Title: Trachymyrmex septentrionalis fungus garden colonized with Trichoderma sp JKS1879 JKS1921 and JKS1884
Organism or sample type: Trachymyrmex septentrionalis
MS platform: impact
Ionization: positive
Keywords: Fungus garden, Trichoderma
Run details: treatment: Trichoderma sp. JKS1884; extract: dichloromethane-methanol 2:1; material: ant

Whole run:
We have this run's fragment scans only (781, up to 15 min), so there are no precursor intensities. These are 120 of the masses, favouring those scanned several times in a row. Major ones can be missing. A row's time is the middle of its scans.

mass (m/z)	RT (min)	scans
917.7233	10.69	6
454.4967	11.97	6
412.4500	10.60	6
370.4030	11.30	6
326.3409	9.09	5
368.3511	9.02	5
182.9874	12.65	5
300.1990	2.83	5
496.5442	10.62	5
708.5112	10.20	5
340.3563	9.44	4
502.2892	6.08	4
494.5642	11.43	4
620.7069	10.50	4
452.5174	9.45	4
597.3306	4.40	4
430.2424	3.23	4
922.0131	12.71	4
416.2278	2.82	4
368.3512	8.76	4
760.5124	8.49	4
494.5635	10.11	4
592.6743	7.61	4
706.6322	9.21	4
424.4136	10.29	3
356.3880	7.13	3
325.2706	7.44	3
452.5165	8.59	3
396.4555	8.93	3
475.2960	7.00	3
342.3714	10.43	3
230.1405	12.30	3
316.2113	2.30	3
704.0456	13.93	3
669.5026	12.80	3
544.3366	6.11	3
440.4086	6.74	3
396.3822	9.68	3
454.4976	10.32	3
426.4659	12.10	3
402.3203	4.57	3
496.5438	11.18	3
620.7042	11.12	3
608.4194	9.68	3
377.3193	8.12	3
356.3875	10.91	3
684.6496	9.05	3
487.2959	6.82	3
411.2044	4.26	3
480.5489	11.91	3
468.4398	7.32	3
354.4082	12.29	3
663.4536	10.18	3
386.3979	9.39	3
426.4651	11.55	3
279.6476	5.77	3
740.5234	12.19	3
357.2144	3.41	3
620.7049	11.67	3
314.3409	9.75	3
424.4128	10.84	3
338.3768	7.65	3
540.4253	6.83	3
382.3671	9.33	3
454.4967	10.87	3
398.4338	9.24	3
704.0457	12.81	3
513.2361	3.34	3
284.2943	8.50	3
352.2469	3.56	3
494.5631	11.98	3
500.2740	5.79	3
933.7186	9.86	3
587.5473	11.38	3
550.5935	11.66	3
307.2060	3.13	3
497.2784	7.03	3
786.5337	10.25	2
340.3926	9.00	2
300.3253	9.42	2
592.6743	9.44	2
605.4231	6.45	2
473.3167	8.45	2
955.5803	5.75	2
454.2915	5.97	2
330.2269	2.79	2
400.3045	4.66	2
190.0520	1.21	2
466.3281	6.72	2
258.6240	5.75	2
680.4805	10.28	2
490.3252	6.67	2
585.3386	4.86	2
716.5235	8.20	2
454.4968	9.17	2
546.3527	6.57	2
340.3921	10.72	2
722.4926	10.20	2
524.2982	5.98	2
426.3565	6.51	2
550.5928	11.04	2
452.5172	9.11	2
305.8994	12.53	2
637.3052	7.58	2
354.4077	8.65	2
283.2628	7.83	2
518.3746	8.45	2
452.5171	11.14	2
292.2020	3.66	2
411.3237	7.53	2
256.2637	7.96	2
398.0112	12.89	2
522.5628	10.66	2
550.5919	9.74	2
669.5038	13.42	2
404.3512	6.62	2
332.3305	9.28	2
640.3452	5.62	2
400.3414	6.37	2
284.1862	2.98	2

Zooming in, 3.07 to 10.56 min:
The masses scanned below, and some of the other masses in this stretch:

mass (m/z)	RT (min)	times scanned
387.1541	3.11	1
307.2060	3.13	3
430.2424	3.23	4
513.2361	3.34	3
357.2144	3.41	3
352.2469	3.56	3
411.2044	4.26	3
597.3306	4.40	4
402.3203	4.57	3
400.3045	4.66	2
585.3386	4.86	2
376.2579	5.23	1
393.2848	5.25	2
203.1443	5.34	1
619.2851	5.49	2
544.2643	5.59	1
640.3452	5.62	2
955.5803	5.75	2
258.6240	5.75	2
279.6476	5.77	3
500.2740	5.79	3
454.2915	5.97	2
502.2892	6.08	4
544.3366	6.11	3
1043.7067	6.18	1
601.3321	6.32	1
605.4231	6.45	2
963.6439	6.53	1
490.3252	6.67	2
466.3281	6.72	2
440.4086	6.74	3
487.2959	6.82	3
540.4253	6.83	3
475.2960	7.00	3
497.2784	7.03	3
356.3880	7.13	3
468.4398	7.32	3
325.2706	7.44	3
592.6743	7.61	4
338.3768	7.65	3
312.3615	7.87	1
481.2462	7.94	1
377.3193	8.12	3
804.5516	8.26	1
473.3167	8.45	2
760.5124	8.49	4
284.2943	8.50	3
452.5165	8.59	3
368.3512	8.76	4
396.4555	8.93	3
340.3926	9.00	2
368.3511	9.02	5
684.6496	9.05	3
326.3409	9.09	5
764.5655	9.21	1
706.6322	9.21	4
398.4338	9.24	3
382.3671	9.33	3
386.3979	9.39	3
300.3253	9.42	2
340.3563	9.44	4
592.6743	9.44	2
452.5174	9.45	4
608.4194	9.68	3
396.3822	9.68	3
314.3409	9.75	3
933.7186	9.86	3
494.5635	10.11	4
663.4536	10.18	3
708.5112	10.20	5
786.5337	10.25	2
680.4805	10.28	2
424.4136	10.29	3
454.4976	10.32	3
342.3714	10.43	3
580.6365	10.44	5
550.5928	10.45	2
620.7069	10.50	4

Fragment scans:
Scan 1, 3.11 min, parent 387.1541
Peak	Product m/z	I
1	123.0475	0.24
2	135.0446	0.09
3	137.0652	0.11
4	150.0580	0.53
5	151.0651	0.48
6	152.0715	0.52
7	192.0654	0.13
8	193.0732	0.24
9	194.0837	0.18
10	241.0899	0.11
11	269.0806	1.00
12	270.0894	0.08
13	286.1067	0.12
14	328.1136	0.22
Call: [M+H]+ of C20H22N2O6; a weak lead is N-Acetyldopamine dimer-3, CC(=O)NCCc1ccc2c(c1)OC(NC(C)=O)C(c1ccc(O)c(O)c1)O2 or something close to it.
Chance of each structure for C20H22N2O6 [M+H]+: N-Acetyldopamine dimer-3, CC(=O)NCCc1ccc2c(c1)OC(NC(C)=O)C(c1ccc(O)c(O)c1)O2 (38%); N-Acetyldopamine dimer-1, CC(=O)NCCc1ccc2c(c1)OC(c1ccc(O)c(O)c1)C(NC(C)=O)O2 (35%); not listed (27%)

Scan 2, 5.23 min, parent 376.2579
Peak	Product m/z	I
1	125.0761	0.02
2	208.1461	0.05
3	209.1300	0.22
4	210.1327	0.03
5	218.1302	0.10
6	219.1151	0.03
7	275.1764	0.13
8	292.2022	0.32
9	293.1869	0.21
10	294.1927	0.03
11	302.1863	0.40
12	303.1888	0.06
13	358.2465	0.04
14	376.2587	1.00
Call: Likely CC(C)(C)C(=O)Nc1cc(NC(=O)C(C)(C)C)cc(NC(=O)C(C)(C)C)c1 (C21H33N3O3, [M+H]+).
Chance of each structure for C21H33N3O3 [M+H]+: CC(C)(C)C(=O)Nc1cc(NC(=O)C(C)(C)C)cc(NC(=O)C(C)(C)C)c1 (70%); not listed (30%)

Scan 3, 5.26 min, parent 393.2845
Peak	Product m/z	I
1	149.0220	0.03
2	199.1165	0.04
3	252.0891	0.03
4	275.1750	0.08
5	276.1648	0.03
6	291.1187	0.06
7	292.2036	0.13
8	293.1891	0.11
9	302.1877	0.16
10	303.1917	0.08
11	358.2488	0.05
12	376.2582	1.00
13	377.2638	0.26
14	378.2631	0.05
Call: Comes out with scan 2, and the two masses fit one molecule, C21H33N3O3, as [M+H]+ there and [M+NH4]+ here. So this ion is probably C21H37N4O3+.

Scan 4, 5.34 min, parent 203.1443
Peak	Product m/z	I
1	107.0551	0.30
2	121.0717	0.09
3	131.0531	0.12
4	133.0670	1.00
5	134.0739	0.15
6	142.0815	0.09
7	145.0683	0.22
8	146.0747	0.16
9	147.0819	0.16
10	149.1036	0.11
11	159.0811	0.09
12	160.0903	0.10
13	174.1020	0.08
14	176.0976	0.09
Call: Losses from the precursor: C4H8 to 147.0819.

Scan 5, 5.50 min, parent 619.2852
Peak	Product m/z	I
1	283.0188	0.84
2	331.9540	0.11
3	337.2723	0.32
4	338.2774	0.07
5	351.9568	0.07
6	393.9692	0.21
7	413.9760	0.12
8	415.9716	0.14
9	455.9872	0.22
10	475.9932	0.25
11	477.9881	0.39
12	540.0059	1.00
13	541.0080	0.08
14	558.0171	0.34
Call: Tentative composition C27H49NaO12P+. Much of the strong signal is not assigned to this ion.

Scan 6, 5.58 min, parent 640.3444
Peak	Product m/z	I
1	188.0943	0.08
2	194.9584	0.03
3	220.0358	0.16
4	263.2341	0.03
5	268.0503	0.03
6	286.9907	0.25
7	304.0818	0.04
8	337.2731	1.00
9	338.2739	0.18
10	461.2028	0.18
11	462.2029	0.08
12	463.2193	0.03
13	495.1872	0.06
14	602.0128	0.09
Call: Tentative composition C29H55NO12P+.

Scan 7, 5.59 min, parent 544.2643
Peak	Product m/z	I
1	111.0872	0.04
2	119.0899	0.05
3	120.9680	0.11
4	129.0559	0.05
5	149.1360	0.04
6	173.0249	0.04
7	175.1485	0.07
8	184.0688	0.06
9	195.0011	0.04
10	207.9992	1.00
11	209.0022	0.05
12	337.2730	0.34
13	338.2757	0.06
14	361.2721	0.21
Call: Tentative composition C24H44NNaO9P+.

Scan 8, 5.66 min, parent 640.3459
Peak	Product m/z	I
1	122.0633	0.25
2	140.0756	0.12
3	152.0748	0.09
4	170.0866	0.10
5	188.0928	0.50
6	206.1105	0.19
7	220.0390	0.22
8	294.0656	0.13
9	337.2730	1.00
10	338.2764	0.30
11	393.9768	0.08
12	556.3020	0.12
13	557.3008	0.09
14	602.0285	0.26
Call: Tentative composition C29H55NO12P+.
Chance of each structure for C29H54NO12P [M+H]+: Hexosyl LPE 18:2, CCCCCC=CCC=CCCCCCCCC(=O)OC(CO)COP(=O)(O)OCCNC1OC(CO)C(O)C(O)C1O (22%); CCCCCC=CCC=CCCCCCCCC(=O)OC(CO)COP(=O)(O)OCCNCC1(O)OCC(O)C(O)C1O (17%); CCCCCC=CCC=CCCCCCCCC(=O)OCC(O)COP(=O)(O)OCCNCC1(O)OCC(O)C(O)C1O (11%); not listed (50%)

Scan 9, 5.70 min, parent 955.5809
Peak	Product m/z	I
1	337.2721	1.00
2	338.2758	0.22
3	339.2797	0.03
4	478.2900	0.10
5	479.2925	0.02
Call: A weak lead: LPE 18:2, C23H44NO7P, [2M+H]+. This ion alone may not settle the call.

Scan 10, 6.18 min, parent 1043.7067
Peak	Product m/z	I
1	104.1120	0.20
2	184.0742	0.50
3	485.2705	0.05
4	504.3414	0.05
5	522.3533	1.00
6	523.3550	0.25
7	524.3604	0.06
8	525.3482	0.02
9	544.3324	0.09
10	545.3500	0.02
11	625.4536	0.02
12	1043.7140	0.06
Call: The ion is C52H105N2O14P2+. Much of the strong signal is not assigned to this ion.

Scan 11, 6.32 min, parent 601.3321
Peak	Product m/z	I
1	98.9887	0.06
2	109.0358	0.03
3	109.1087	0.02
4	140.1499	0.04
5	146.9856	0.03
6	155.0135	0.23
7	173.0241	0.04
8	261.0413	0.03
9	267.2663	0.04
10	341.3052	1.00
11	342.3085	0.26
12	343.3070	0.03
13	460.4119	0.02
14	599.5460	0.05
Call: Probably LPI 18:0, C27H53O12P, as [M+H]+.

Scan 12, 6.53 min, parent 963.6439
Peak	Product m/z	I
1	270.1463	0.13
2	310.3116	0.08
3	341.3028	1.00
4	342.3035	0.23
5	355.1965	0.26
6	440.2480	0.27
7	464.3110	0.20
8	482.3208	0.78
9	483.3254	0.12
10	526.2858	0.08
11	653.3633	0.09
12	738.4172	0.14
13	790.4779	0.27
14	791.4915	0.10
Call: Tentative composition C46H97N2O14P2+. This ion alone may not settle the call.

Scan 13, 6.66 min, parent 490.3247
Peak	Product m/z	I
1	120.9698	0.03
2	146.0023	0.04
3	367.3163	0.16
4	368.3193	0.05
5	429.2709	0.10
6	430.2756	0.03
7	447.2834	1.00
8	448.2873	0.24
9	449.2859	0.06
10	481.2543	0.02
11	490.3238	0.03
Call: The ion is C23H50NNaO6P+. This scan alone may not settle the call.

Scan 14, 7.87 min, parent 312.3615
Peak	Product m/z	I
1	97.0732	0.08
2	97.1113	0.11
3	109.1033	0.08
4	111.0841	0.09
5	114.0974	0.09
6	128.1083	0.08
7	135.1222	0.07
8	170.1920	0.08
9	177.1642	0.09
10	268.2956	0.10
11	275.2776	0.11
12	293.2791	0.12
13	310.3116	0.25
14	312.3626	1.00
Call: Tentative composition C21H46N+. May be an in-source fragment.

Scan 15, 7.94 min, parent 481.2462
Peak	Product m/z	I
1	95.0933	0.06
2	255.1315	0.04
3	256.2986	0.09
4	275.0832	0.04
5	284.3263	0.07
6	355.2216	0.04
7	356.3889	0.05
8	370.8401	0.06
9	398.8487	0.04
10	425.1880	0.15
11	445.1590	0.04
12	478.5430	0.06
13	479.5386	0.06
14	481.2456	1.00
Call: Losses from the precursor: C4H8 to 425.1880.

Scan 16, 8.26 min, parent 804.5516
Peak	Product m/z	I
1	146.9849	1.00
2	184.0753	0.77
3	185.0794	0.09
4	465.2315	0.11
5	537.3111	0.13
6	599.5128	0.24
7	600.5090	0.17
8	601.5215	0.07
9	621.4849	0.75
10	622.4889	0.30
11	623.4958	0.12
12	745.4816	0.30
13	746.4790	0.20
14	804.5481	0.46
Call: Losses from the precursor: C3H9N to 745.4816. A weak lead: PC 36:4, C44H80NO8P, [M+Na]+.

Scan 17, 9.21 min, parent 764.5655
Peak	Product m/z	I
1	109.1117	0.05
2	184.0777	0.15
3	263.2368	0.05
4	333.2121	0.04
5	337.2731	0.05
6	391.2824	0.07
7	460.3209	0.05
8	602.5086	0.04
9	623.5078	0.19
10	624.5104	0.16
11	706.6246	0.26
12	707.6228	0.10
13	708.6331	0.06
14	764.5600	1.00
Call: No confident match or formula.

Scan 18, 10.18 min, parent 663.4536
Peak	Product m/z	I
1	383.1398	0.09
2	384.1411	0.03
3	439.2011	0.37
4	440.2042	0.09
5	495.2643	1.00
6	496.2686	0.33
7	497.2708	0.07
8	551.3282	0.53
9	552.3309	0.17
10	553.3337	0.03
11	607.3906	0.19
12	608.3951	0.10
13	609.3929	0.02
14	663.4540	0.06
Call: Tentative composition C42H64O4P+. This ion alone may not settle the call.

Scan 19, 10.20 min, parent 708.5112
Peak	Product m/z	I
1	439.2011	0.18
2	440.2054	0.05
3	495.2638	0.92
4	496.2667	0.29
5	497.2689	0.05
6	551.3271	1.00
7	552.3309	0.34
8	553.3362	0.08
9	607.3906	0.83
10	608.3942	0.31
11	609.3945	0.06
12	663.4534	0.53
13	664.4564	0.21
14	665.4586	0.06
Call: Ranked ion formulas (unconfirmed): C37H75NO9P+ 0.10.

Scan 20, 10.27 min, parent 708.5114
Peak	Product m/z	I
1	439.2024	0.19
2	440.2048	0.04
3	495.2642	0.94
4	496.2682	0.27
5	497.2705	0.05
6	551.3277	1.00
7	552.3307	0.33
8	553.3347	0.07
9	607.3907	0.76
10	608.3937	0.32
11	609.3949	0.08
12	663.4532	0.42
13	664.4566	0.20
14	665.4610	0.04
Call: Ranked ion formulas (unconfirmed): C37H75NO9P+ 0.09.

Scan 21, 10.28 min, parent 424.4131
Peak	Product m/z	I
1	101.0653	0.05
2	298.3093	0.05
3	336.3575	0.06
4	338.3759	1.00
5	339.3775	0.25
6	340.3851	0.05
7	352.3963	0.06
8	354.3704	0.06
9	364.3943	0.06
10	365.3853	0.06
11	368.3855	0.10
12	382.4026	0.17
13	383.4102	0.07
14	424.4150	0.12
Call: The ion is C27H54NO2+. This scan alone may not settle the call.

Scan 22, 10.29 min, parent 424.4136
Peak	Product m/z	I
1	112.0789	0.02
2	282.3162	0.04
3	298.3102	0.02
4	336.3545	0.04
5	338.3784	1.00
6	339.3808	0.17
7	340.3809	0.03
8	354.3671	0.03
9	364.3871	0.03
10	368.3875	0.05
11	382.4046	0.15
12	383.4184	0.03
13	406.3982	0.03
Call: Losses from the precursor: C2H2O to 382.4046. Tentative composition C27H54NO2+. This scan alone may not settle the call.

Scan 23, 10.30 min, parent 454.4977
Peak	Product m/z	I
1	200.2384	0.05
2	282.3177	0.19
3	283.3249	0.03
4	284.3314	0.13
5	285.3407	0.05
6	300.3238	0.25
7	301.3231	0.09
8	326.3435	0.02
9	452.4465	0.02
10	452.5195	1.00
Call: The ion is C30H64NO+. This scan alone may not settle the call. Much of the strong signal is not assigned to this ion.

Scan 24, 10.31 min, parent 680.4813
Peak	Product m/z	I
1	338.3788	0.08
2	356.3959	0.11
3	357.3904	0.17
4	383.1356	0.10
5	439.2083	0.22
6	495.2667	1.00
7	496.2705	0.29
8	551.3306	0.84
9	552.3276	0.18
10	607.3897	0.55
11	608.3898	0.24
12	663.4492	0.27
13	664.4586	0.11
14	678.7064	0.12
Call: Tentative composition C42H67NO4P+.

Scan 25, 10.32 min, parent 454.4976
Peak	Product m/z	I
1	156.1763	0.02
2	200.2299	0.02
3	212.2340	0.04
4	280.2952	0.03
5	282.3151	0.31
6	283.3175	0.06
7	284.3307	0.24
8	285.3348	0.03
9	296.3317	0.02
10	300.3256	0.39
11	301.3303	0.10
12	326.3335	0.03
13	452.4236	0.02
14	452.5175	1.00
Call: The ion is C30H64NO+. This scan alone may not settle the call.

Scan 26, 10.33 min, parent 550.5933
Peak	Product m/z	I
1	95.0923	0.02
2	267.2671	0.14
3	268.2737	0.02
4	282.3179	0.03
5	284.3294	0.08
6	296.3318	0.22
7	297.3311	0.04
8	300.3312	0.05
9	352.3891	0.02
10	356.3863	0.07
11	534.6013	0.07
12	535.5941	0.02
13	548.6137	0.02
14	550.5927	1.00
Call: Tentative composition C37H76NO+. This scan alone may not settle the call.

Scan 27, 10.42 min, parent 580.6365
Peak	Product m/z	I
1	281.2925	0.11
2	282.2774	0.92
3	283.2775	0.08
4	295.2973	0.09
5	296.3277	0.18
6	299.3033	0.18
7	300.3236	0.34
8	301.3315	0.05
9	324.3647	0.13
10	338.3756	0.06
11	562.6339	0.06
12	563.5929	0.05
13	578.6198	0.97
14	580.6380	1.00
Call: Tentative composition C39H82NO+. This scan alone may not settle the call.

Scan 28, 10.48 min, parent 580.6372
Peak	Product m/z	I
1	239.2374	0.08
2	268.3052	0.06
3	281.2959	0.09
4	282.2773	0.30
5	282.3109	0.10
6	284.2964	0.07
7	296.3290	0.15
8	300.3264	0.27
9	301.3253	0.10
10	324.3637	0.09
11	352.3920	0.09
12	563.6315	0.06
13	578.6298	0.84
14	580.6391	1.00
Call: Tentative composition C39H82NO+.

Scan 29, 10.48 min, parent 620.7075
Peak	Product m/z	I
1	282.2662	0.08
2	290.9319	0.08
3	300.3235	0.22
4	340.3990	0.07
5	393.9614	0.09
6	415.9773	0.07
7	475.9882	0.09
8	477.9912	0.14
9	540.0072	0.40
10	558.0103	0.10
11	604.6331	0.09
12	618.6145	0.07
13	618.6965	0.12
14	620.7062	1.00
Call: Reads as inorganic or metal-containing ion. This scan alone may not settle the call.

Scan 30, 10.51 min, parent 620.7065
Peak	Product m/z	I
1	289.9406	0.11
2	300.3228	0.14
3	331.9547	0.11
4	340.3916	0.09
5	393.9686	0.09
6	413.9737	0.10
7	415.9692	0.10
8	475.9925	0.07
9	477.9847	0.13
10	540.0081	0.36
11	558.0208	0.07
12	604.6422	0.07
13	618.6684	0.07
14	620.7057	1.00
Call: Reads as inorganic or metal-containing ion. This scan alone may not settle the call.

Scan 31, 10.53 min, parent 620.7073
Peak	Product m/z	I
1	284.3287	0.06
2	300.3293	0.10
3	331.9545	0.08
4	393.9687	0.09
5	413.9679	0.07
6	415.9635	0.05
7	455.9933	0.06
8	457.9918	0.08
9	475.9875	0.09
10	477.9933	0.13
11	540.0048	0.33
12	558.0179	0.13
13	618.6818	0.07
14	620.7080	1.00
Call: Reads as inorganic or metal-containing ion. This scan alone may not settle the call.

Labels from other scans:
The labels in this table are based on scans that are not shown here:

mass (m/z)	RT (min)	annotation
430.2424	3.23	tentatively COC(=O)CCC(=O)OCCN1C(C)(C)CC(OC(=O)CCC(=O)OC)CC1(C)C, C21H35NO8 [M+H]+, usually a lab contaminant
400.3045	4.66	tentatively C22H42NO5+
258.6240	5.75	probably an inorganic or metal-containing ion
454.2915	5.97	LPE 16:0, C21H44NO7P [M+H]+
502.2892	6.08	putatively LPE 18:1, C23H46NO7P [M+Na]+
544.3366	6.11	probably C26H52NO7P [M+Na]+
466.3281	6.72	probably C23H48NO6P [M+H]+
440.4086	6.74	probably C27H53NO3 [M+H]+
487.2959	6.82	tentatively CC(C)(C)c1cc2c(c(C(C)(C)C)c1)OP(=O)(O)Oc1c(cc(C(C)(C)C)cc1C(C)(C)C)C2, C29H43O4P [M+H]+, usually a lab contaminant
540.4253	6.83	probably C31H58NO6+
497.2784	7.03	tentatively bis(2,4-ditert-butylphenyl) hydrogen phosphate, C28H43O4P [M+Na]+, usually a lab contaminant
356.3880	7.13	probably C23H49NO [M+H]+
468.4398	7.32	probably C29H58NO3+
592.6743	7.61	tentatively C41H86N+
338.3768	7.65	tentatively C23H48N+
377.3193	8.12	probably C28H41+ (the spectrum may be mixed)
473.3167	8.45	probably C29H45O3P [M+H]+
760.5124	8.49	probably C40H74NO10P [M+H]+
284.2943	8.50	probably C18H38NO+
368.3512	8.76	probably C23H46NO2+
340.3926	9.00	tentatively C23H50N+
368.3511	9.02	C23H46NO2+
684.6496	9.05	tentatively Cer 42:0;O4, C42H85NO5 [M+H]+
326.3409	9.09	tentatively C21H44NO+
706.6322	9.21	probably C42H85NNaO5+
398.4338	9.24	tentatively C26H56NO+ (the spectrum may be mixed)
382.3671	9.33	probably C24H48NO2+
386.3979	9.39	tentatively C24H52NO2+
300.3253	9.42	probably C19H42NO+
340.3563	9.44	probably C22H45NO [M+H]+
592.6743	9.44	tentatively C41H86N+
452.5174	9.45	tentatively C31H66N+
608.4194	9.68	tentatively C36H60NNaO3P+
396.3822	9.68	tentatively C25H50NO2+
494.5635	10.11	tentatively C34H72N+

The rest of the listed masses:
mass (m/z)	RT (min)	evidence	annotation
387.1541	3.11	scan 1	tentatively N-Acetyldopamine dimer-3 or an isomer, C20H22N2O6 [M+H]+
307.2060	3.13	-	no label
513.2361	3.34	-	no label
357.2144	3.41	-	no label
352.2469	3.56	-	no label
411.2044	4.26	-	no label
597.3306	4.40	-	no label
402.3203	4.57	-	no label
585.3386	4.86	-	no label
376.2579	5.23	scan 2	likely CC(C)(C)C(=O)Nc1cc(NC(=O)C(C)(C)C)cc(NC(=O)C(C)(C)C)c1, C21H33N3O3 [M+H]+, usually a lab contaminant
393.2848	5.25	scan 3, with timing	probably [M+NH4]+ of the molecule that gives 376.2579 (C21H33N3O3), usually a lab contaminant
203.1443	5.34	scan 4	no label
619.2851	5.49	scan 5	tentatively C27H49NaO12P+ (the spectrum may be mixed)
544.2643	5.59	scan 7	tentatively C24H44NNaO9P+
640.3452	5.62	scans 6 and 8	tentatively C29H55NO12P+
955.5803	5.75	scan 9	tentatively LPE 18:2, C23H44NO7P [2M+H]+
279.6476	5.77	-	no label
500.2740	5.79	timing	probably [M+Na]+ of the molecule that gives 955.5803 (tentatively LPE 18:2)
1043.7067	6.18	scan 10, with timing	probably [2M+H]+ of the molecule that gives 544.3366 (C26H52NO7P)
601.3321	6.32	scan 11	likely LPI 18:0, C27H53O12P [M+H]+
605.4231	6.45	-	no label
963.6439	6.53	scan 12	tentatively C46H97N2O14P2+
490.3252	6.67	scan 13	probably C23H50NNaO6P+
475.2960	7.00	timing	probably [M+H]+ of the molecule that gives 497.2784 (C28H43O4P), usually a lab contaminant
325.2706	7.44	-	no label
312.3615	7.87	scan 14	tentatively C21H46N+
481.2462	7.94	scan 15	no label
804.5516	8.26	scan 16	tentatively PC 36:4, C44H80NO8P [M+Na]+
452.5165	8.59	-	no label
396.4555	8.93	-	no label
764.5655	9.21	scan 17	no label
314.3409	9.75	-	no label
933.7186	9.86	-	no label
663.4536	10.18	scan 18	tentatively C42H64O4P+
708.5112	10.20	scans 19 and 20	no label
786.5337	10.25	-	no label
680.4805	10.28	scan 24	tentatively C42H67NO4P+
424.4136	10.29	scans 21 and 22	probably C27H54NO2+
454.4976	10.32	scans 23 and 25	probably C30H64NO+ (the spectrum may be mixed)
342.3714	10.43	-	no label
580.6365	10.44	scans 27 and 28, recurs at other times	tentatively C39H82NO+ (perhaps background, or a peak's tail)
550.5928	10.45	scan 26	tentatively C37H76NO+
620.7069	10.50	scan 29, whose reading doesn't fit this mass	no label

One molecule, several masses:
- At 5.23 min, 2 masses probably come from one molecule, likely CC(C)(C)C(=O)Nc1cc(NC(=O)C(C)(C)C)cc(NC(=O)C(C)(C)C)c1 (C21H33N3O3), usually a lab contaminant: 376.2579 [M+H]+ and 393.2848 [M+NH4]+.
- At 5.75 min, 2 masses probably come from one molecule, tentatively LPE 18:2 (C23H44NO7P): 955.5803 [2M+H]+ and 500.2740 [M+Na]+.
- At 6.11 min, 2 masses probably come from one molecule, C26H52NO7P: 544.3366 [M+Na]+ and 1043.7067 [2M+H]+.
- At 7.03 min, 2 masses probably come from one molecule, tentatively bis(2,4-ditert-butylphenyl) hydrogen phosphate (C28H43O4P), usually a lab contaminant: 497.2784 [M+Na]+ and 475.2960 [M+H]+.